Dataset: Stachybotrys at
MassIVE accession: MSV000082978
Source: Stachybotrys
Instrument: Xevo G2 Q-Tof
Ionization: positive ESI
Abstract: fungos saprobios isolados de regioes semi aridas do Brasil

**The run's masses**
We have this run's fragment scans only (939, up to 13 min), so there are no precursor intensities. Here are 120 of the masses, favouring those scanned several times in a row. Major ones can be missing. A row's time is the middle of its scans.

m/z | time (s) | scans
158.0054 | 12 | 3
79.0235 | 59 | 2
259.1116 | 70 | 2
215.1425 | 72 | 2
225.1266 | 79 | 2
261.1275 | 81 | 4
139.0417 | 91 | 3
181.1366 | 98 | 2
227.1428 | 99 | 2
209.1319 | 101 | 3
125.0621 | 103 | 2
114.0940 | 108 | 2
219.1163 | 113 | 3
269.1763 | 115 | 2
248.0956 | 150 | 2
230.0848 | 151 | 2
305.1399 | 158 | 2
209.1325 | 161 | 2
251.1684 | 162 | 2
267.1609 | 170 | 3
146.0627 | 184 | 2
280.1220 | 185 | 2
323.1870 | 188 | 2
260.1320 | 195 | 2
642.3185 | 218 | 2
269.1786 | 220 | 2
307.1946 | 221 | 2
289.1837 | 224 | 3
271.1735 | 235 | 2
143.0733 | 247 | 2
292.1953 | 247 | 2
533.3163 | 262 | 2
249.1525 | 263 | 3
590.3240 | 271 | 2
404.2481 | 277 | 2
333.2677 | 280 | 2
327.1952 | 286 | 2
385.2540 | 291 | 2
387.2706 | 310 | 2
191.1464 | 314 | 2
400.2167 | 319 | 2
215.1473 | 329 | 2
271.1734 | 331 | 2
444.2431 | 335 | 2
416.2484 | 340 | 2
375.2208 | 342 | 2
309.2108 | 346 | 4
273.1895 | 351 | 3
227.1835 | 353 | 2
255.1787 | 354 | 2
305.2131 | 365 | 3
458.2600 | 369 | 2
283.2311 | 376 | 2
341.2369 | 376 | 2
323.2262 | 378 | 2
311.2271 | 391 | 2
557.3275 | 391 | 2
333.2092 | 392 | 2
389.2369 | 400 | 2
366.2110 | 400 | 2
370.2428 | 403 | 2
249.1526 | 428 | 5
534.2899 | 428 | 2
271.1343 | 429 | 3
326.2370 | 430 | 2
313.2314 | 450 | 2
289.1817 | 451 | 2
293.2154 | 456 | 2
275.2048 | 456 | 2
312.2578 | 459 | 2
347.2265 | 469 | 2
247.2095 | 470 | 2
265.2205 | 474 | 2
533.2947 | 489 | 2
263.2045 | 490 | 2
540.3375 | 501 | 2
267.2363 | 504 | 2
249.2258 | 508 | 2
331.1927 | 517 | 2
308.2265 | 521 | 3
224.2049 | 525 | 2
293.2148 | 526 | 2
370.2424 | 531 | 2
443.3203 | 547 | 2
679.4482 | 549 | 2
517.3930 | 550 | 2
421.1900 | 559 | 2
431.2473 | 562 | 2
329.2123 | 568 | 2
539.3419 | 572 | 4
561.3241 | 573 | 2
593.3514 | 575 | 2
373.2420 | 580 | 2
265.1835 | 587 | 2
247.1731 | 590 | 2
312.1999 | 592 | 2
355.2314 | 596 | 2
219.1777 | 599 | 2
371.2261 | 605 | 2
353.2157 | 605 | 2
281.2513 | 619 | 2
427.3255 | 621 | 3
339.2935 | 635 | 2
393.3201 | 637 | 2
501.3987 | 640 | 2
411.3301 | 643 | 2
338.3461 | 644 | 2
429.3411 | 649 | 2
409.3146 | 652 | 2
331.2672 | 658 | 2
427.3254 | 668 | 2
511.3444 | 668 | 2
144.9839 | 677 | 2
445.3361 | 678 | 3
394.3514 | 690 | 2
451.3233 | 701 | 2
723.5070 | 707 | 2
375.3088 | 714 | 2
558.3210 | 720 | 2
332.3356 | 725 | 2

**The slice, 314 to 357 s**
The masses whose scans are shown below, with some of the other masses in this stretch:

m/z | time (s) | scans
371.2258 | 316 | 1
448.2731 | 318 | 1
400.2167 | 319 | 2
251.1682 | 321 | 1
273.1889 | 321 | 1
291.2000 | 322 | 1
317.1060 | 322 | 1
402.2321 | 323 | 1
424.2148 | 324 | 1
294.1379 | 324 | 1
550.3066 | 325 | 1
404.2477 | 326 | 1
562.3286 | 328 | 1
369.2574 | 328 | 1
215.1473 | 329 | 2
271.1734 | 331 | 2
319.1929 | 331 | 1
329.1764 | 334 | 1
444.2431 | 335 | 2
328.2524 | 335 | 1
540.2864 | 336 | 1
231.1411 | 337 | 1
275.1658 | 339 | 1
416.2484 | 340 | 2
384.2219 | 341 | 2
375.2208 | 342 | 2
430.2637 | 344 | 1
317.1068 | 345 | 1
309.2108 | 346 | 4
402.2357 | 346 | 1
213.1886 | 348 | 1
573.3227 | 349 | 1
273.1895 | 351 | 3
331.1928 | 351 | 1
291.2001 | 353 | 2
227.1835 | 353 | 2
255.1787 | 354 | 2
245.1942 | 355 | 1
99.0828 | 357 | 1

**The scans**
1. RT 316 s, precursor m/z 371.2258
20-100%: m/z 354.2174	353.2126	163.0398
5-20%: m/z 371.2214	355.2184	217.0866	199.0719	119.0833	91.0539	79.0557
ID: The ion is C23H31O4+. Estimated probability 0.99.
Peak formulas, by exact mass:
371.2214: C23H31O4+ precursor
353.2126: C23H29O3+ loss of H2O
217.0866: C13H13O3+
91.0539: C7H7+

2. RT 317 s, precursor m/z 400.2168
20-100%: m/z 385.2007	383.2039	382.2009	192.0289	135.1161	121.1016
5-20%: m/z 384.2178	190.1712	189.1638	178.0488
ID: C23H30NO5+; most likely C23H29NO5 as [M+H]+. No structure assigned. Estimated probability 0.70.
Peak formulas, by exact mass:
382.2009: C23H28NO4+ loss of H2O
192.0289: C9H6NO4+
190.1712: C14H22+•
189.1638: C14H21+
178.0488: C9H8NO3+
135.1161: C10H15+
121.1016: C9H13+
Possible structures for C23H29NO5 [M+H]+ (probability):
20% Chartarlactam A, CC1CCC2C(C)(C)C(O)CCC2(C)C12Cc1c(O)cc3c(c1O2)C(=O)NC3=O
6% Spirodihydrobenzofuranlactam V, CC1CCC2C(C)(C)C(O)CCC2(C)C12Cc1c(cc3c(c1O)C(=O)N=C3O)O2
74% not listed

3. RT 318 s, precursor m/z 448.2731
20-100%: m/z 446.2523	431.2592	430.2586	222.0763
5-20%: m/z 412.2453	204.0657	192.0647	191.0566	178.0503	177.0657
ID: C25H38NO6+; most likely C25H37NO6 as [M+H]+. No structure assigned. Estimated probability 0.94.
Peak formulas, by exact mass:
430.2586: C25H36NO5+ loss of H2O
412.2453: C25H34NO4+ loss of 2 H2O
222.0763: C11H12NO4+
204.0657: C11H10NO3+
192.0647: C10H10NO3+
191.0566: C10H9NO3+•
178.0503: C9H8NO3+

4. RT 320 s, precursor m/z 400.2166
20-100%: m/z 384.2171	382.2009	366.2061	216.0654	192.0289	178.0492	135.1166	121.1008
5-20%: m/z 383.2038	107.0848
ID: Best ion formula, uncertain: C23H30NO5+. Estimated probability 0.71.
Peak formulas, by exact mass:
382.2009: C23H28NO4+ loss of H2O
216.0654: C12H10NO3+
192.0289: C9H6NO4+
178.0492: C9H8NO3+
135.1166: C10H15+
121.1008: C9H13+
107.0848: C8H11+
Possible structures for C23H29NO5 [M+H]+ (probability):
20% Chartarlactam A, CC1CCC2C(C)(C)C(O)CCC2(C)C12Cc1c(O)cc3c(c1O2)C(=O)NC3=O
6% Spirodihydrobenzofuranlactam V, CC1CCC2C(C)(C)C(O)CCC2(C)C12Cc1c(cc3c(c1O)C(=O)N=C3O)O2
74% not listed

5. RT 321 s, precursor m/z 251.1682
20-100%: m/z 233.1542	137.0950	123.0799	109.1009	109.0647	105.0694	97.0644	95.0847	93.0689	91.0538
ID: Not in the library, but it fragments like 8-[3-oxo-2-[(E)-pent-2-enyl]cyclopenten-1-yl]octanoic acid (CCC=CCC1=C(CCCCCCCC(=O)O)CCC1=O) offset by -42.0470 = -C3H6. So [M+H]+ of C15H22O3. The link is tentative.
Peak formulas, by exact mass:
233.1542: C15H21O2+ loss of H2O
137.0950: C9H13O+
123.0799: C8H11O+
109.1009: C8H13+
109.0647: C7H9O+
105.0694: C8H9+
97.0644: C6H9O+
95.0847: C7H11+
93.0689: C7H9+
91.0538: C7H7+

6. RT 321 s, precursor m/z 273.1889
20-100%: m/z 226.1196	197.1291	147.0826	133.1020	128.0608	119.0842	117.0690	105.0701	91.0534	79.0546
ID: Best ion formula, uncertain: C18H25O2+. Estimated probability 0.59.
Peak formulas, by exact mass:
133.1020: C10H13+
128.0608: C10H8+•
119.0842: C9H11+
117.0690: C9H9+
105.0701: C8H9+
91.0534: C7H7+
79.0546: C6H7+

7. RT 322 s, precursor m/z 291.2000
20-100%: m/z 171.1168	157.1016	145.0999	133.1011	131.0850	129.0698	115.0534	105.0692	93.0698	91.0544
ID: The ion is C18H27O3+. Estimated probability 1.00.
Peak formulas, by exact mass:
171.1168: C13H15+
157.1016: C12H13+
145.0999: C11H13+
133.1011: C10H13+
131.0850: C10H11+
129.0698: C10H9+
115.0534: C9H7+
105.0692: C8H9+
93.0698: C7H9+
91.0544: C7H7+

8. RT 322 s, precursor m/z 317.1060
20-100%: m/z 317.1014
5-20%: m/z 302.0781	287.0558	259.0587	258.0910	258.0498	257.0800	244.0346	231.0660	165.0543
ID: C17H17O6+; most likely C17H16O6 as [M+H]+. No structure assigned. Estimated probability 0.80.
Peak formulas, by exact mass:
317.1014: C17H17O6+ precursor
302.0781: C16H14O6+•
287.0558: C15H11O6+ loss of C2H6
259.0587: C14H11O5+ loss of C3H6O
257.0800: C15H13O4+ loss of C2H4O2
244.0346: C13H8O5+•
231.0660: C13H11O4+ loss of C4H6O2
165.0543: C9H9O3+
Possible structures for C17H16O6 [M+H]+ (probability):
11% Dechlorodehydrogriseofulvin, COC1=CC(=O)C=C(C)C12Oc1cc(OC)cc(OC)c1C2=O
89% not listed

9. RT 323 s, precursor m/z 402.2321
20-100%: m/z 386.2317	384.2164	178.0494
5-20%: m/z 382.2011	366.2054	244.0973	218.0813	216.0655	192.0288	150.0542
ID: C23H32NO5+; most likely C23H31NO5 as [M+H]+. No structure assigned. Estimated probability 0.97.
Peak formulas, by exact mass:
384.2164: C23H30NO4+ loss of H2O
366.2054: C23H28NO3+ loss of 2 H2O
244.0973: C14H14NO3+
218.0813: C12H12NO3+
216.0655: C12H10NO3+
192.0288: C9H6NO4+
178.0494: C9H8NO3+
150.0542: C8H8NO2+

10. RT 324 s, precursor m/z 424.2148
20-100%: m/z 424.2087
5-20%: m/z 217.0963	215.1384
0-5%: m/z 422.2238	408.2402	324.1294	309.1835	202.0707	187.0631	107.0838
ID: Appears at about the same time as scan 9, and together they fit one molecule, C23H31NO5, as [M+H]+ there and [M+Na]+ here. The ion is then C23H31NNaO5+.

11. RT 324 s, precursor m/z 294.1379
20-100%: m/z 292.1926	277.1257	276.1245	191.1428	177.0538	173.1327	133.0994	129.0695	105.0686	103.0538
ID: Best ion formula, uncertain: C15H20NO5+. Estimated probability 0.61.
Peak formulas, by exact mass:
191.1428: C13H19O+
177.0538: C10H9O3+
173.1327: C13H17+
129.0695: C10H9+
105.0686: C8H9+
103.0538: C8H7+

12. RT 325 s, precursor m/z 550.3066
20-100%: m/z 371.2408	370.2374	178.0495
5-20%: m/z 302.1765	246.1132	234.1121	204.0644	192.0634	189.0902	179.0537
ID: Best ion formula, uncertain: C29H44NO9+. Estimated probability 0.59.
Peak formulas, by exact mass:
370.2374: C23H32NO3+
302.1765: C18H24NO3+
246.1132: C14H16NO3+
234.1121: C13H16NO3+
204.0644: C11H10NO3+
189.0902: C12H13O2+
178.0495: C9H8NO3+

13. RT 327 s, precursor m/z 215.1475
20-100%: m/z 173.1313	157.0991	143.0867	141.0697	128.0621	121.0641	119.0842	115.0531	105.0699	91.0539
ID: Formula: undetermined. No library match.

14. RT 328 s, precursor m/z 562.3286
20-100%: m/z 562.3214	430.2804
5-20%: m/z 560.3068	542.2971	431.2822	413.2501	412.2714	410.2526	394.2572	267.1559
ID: Mass differences fit C5H8O4 to 430.2804. Formula: undetermined. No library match.

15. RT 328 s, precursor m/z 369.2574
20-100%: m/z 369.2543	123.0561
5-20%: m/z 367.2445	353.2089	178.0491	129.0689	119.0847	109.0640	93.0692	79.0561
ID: By mass alone: 129.0689 C10H9+, 119.0847 C9H11+, 93.0692 C7H9+. Formula: undetermined. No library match.

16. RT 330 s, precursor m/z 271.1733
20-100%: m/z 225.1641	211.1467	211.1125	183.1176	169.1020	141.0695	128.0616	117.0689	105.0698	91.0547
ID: The ion is C18H23O2+. Estimated probability 1.00.
Peak formulas, by exact mass:
225.1641: C17H21+ loss of CH2O2
211.1467: C16H19+ loss of C2H4O2
211.1125: C15H15O+ loss of C3H8O
183.1176: C14H15+ loss of C4H8O2
169.1020: C13H13+
141.0695: C11H9+
128.0616: C10H8+•
117.0689: C9H9+
105.0698: C8H9+
91.0547: C7H7+

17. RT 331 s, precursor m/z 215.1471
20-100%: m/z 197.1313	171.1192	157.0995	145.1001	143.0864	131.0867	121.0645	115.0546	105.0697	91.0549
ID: Formula: undetermined. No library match.

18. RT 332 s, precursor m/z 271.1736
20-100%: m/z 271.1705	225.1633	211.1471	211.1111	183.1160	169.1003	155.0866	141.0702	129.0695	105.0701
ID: The ion is C18H23O2+. A better scan would help confirm this. Estimated probability 0.92.
Peak formulas, by exact mass:
271.1705: C18H23O2+ precursor
225.1633: C17H21+ loss of CH2O2
211.1471: C16H19+ loss of C2H4O2
211.1111: C15H15O+ loss of C3H8O
183.1160: C14H15+ loss of C4H8O2
169.1003: C13H13+
141.0702: C11H9+
129.0695: C10H9+
105.0701: C8H9+

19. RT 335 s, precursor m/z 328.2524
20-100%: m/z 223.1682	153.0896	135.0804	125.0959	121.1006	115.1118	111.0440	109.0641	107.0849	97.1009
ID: The ion is C18H34NO4+. Estimated probability 0.99.
Peak formulas, by exact mass:
223.1682: C14H23O2+
153.0896: C9H13O2+
135.0804: C9H11O+
125.0959: C8H13O+
121.1006: C9H13+
115.1118: C7H15O+
111.0440: C6H7O2+
109.0641: C7H9O+
107.0849: C8H11+
97.1009: C7H13+

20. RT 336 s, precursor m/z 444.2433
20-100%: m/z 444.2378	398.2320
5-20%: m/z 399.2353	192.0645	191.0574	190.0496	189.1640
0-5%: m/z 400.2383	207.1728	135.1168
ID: [M+H]+ of C25H33NO6; a weak lead is Stachybotrin H, CC1CCC2C(C)(C)C(O)CCC2(C)C12Cc1c(O)cc3c(c1O2)CN(CC(=O)O)C3=O or something close to it. Estimated probability 0.52.
Peak formulas, by exact mass:
444.2378: C25H34NO6+ precursor
398.2320: C24H32NO4+ loss of CH2O2
207.1728: C14H23O+
192.0645: C10H10NO3+
191.0574: C10H9NO3+•
190.0496: C10H8NO3+
189.1640: C14H21+
135.1168: C10H15+
Possible structures for C25H33NO6 [M+H]+ (probability):
37% Stachybotrin H, CC1CCC2C(C)(C)C(O)CCC2(C)C12Cc1c(O)cc3c(c1O2)CN(CC(=O)O)C3=O
11% CC1CCC2C(C)(C)C(O)CCC23Oc2c(c(O)cc4c2CN(CC(=O)O)C4=O)CC13C
52% not listed

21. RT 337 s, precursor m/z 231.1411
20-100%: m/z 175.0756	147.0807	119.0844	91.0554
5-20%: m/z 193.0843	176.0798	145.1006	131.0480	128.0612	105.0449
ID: The ion is C15H19O2+. Estimated probability 1.00.
Peak formulas, by exact mass:
175.0756: C11H11O2+ loss of C4H8
147.0807: C10H11O+ loss of C5H8O
145.1006: C11H13+ loss of C4H6O2
131.0480: C9H7O+
128.0612: C10H8+•
119.0844: C9H11+

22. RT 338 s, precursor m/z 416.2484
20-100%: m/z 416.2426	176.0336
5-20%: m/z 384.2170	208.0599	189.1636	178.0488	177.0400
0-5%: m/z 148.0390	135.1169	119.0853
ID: C24H34NO5+; most likely C24H33NO5 as [M+H]+. No structure assigned. Estimated probability 0.91.
Peak formulas, by exact mass:
416.2426: C24H34NO5+ precursor
384.2170: C23H30NO4+ loss of CH4O
208.0599: C10H10NO4+
189.1636: C14H21+
178.0488: C9H8NO3+
176.0336: C9H6NO3+
148.0390: C8H6NO2+
135.1169: C10H15+
119.0853: C9H11+
Possible structures for C24H33NO5 [M+H]+ (probability):
13% COC1NC(=O)c2cc(O)c3c(c21)OC1(C3)C(C)CCC2C(C)(C)C(O)CCC21C (in silico)
5% COC1NC(=O)c2cc(O)c3c(c21)OC12CCC(O)C(C)(C)C1CCC(C)C2(C)C3
82% not listed

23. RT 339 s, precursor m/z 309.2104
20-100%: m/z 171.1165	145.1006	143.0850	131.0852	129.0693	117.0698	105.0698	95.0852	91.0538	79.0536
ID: Best ion formula, uncertain: C18H29O4+. Estimated probability 0.63.
Peak formulas, by exact mass:
145.1006: C11H13+
143.0850: C11H11+
131.0852: C10H11+
129.0693: C10H9+
117.0698: C9H9+
105.0698: C8H9+
95.0852: C7H11+
91.0538: C7H7+
79.0536: C6H7+

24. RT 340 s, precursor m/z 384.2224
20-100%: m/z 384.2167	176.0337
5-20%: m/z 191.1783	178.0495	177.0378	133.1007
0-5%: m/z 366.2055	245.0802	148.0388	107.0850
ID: C23H30NO4+; most likely C23H29NO4 as [M+H]+. No structure assigned. Estimated probability 0.92. Class: Isoindoles and derivatives.
Peak formulas, by exact mass:
384.2167: C23H30NO4+ precursor
366.2055: C23H28NO3+ loss of H2O
245.0802: C14H13O4+
191.1783: C14H23+
178.0495: C9H8NO3+
176.0337: C9H6NO3+
148.0388: C8H6NO2+
133.1007: C10H13+
107.0850: C8H11+
Possible structures (probability):
9% CC1CCC2C(C)(C)C(O)CCC2(C)C12Cc1c(O)cc3c(c1O2)C=NC3=O as [M+H]+ (in silico)
7% Chartarlactam J, CC1CCC2C(C)(C)C(O)C(O)CC2(C)C12Cc1c(O)cc3c(c1O2)CN=C3O as [M+H-H2O]+
84% not listed

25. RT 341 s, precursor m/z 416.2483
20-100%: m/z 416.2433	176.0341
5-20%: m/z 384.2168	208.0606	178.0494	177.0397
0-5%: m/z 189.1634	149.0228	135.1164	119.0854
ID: C24H34NO5+; most likely C24H33NO5 as [M+H]+. No structure assigned. Estimated probability 0.91.
Peak formulas, by exact mass:
416.2433: C24H34NO5+ precursor
384.2168: C23H30NO4+ loss of CH4O
208.0606: C10H10NO4+
189.1634: C14H21+
178.0494: C9H8NO3+
176.0341: C9H6NO3+
149.0228: C8H5O3+
135.1164: C10H15+
119.0854: C9H11+
Possible structures for C24H33NO5 [M+H]+ (probability):
13% COC1NC(=O)c2cc(O)c3c(c21)OC1(C3)C(C)CCC2C(C)(C)C(O)CCC21C (in silico)
5% COC1NC(=O)c2cc(O)c3c(c21)OC12CCC(O)C(C)(C)C1CCC(C)C2(C)C3
82% not listed

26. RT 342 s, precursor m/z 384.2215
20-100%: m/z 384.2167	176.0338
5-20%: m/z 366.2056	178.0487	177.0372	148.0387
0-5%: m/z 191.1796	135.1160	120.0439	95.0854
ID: C23H30NO4+; most likely C23H29NO4 as [M+H]+. No structure assigned. Estimated probability 0.93.
Peak formulas, by exact mass:
384.2167: C23H30NO4+ precursor
366.2056: C23H28NO3+ loss of H2O
191.1796: C14H23+
178.0487: C9H8NO3+
176.0338: C9H6NO3+
148.0387: C8H6NO2+
135.1160: C10H15+
120.0439: C7H6NO+
95.0854: C7H11+
Possible structures (probability):
9% CC1CCC2C(C)(C)C(O)CCC2(C)C12Cc1c(O)cc3c(c1O2)C=NC3=O as [M+H]+ (in silico)
7% Chartarlactam J, CC1CCC2C(C)(C)C(O)C(O)CC2(C)C12Cc1c(O)cc3c(c1O2)CN=C3O as [M+H-H2O]+
84% not listed

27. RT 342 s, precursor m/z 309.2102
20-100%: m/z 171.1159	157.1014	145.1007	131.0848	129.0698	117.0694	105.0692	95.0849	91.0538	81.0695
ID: Best ion formula, uncertain: C18H29O4+. Estimated probability 0.63.
Peak formulas, by exact mass:
157.1014: C12H13+
145.1007: C11H13+
131.0848: C10H11+
129.0698: C10H9+
117.0694: C9H9+
105.0692: C8H9+
95.0849: C7H11+
91.0538: C7H7+
81.0695: C6H9+

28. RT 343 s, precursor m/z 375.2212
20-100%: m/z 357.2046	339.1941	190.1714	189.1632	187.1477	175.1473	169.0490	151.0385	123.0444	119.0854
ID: C22H31O5+; most likely C22H30O5 as [M+H]+. No structure assigned. Estimated probability 0.87.
Peak formulas, by exact mass:
357.2046: C22H29O4+ loss of H2O
339.1941: C22H27O3+ loss of 2 H2O
190.1714: C14H22+•
189.1632: C14H21+
187.1477: C14H19+
175.1473: C13H19+
169.0490: C8H9O4+
151.0385: C8H7O3+
123.0444: C7H7O2+
119.0854: C9H11+

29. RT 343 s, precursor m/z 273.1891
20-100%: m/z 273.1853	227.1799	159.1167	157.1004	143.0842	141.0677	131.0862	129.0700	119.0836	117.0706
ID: Best ion formula, uncertain: C18H25O2+. Estimated probability 0.58.
Peak formulas, by exact mass:
273.1853: C18H25O2+ precursor
227.1799: C17H23+ loss of CH2O2
159.1167: C12H15+
157.1004: C12H13+
143.0842: C11H11+
131.0862: C10H11+
129.0700: C10H9+
117.0706: C9H9+

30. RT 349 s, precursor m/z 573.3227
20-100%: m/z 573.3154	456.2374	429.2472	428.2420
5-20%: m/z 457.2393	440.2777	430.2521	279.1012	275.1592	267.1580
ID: Formula: undetermined. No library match.

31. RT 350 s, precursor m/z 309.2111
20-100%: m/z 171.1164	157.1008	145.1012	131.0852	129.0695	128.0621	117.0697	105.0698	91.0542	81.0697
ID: Best ion formula, uncertain: C18H29O4+. Estimated probability 0.63.
Peak formulas, by exact mass:
157.1008: C12H13+
145.1012: C11H13+
131.0852: C10H11+
129.0695: C10H9+
128.0621: C10H8+•
117.0697: C9H9+
105.0698: C8H9+
91.0542: C7H7+
81.0697: C6H9+

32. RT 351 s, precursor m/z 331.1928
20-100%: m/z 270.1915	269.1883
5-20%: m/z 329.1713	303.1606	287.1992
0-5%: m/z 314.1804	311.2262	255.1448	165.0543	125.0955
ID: C20H27O4+; most likely C20H26O4 as [M+H]+. No structure assigned. Estimated probability 0.78.
Peak formulas, by exact mass:
303.1606: C18H23O4+ loss of C2H4
287.1992: C19H27O2+ loss of CO2
269.1883: C19H25O+ loss of CH2O3
165.0543: C9H9O3+
125.0955: C8H13O+

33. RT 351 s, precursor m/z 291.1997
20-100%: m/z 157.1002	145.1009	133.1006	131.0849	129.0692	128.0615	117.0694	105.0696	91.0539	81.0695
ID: The ion is C18H27O3+. Estimated probability 1.00.
Peak formulas, by exact mass:
157.1002: C12H13+
145.1009: C11H13+
133.1006: C10H13+
131.0849: C10H11+
129.0692: C10H9+
128.0615: C10H8+•
117.0694: C9H9+
105.0696: C8H9+
91.0539: C7H7+
81.0695: C6H9+

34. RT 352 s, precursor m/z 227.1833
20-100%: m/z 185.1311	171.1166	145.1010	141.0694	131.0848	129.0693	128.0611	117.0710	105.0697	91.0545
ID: The ion is C17H23+. Estimated probability 1.00.
Peak formulas, by exact mass:
185.1311: C14H17+ loss of C3H6
171.1166: C13H15+ loss of C4H8
145.1010: C11H13+ loss of C6H10
141.0694: C11H9+ loss of C6H14
131.0848: C10H11+ loss of C7H12
129.0693: C10H9+ loss of C7H14
128.0611: C10H8+•
105.0697: C8H9+
91.0545: C7H7+

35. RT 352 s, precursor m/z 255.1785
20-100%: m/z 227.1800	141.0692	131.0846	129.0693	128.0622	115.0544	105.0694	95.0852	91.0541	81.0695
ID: Best ion formula, uncertain: C18H23O+. Another ion of the same compound would help confirm this. Estimated probability 0.78.
Peak formulas, by exact mass:
227.1800: C17H23+ loss of CO
141.0692: C11H9+
131.0846: C10H11+
129.0693: C10H9+
128.0622: C10H8+•
115.0544: C9H7+
105.0694: C8H9+
95.0852: C7H11+
91.0541: C7H7+
81.0695: C6H9+

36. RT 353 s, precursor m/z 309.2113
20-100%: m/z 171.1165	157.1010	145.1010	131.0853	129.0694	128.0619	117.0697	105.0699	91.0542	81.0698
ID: Best ion formula, uncertain: C18H29O4+. Estimated probability 0.63.
Peak formulas, by exact mass:
157.1010: C12H13+
145.1010: C11H13+
131.0853: C10H11+
129.0694: C10H9+
128.0619: C10H8+•
117.0697: C9H9+
105.0699: C8H9+
91.0542: C7H7+
81.0698: C6H9+

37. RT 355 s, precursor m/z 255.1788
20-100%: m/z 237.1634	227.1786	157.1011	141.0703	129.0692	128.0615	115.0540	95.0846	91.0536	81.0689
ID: Formula: undetermined. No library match.

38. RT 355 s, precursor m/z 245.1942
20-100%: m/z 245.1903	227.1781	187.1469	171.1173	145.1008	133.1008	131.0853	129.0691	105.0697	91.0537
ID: Tentatively the lipid FA 17:4 (C17H26O2, [M+H-H2O]+). Estimated probability 0.67.
Peak formulas, by exact mass:
245.1903: C17H25O+ precursor
227.1781: C17H23+ loss of H2O
187.1469: C14H19+ loss of C3H6O
171.1173: C13H15+ loss of C4H10O
145.1008: C11H13+
133.1008: C10H13+
131.0853: C10H11+
129.0691: C10H9+
105.0697: C8H9+
91.0537: C7H7+

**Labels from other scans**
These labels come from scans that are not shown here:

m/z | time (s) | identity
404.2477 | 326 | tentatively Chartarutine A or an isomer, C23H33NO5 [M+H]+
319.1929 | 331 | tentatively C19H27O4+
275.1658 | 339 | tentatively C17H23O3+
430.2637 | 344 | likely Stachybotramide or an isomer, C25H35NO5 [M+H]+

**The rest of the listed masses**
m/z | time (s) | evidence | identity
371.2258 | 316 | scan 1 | C23H31O4+
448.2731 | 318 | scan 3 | probably C25H37NO6 [M+H]+
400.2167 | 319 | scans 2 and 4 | probably C23H29NO5 [M+H]+
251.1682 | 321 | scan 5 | probably C15H22O3 [M+H]+
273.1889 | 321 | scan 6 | tentatively C18H25O2+
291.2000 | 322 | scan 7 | C18H27O3+
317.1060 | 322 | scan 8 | probably C17H16O6 [M+H]+
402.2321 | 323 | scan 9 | probably C23H31NO5 [M+H]+
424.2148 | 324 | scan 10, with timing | probably [M+Na]+ of the molecule that gives 402.2321 (C23H31NO5)
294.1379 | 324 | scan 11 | tentatively C15H20NO5+
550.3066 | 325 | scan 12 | tentatively C29H44NO9+
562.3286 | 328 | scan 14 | not assigned
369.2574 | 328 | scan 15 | not assigned
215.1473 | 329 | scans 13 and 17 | not assigned
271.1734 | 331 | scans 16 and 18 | C18H23O2+
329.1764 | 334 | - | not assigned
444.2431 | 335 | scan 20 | tentatively Stachybotrin H or an isomer, C25H33NO6 [M+H]+
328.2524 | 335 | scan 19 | C18H34NO4+
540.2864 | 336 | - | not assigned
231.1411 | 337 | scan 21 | C15H19O2+
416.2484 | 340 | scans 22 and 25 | probably C24H33NO5 [M+H]+
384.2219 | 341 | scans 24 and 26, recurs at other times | probably C23H29NO4 [M+H]+ (perhaps background, or a peak's tail)
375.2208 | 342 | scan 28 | probably C22H30O5 [M+H]+
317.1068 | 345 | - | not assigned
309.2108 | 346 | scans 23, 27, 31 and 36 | tentatively C18H29O4+
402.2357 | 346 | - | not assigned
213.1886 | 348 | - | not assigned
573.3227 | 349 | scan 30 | not assigned
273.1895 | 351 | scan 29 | tentatively C18H25O2+
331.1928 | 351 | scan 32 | probably C20H26O4 [M+H]+
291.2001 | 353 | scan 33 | C18H27O3+
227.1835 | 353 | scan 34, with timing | probably [M+H-2H2O]+ of the molecule that gives 245.1942 (tentatively FA 17:4)
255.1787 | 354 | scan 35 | tentatively C18H23O+
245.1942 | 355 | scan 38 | tentatively FA 17:4, C17H26O2 [M+H-H2O]+
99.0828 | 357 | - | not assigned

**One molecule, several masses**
- At 323 s, 2 masses probably come from one molecule, C23H31NO5: 402.2321 [M+H]+ and 424.2148 [M+Na]+.
- At 355 s, 2 masses probably come from one molecule, tentatively FA 17:4 (C17H26O2): 245.1942 [M+H-H2O]+ and 227.1835 [M+H-2H2O]+.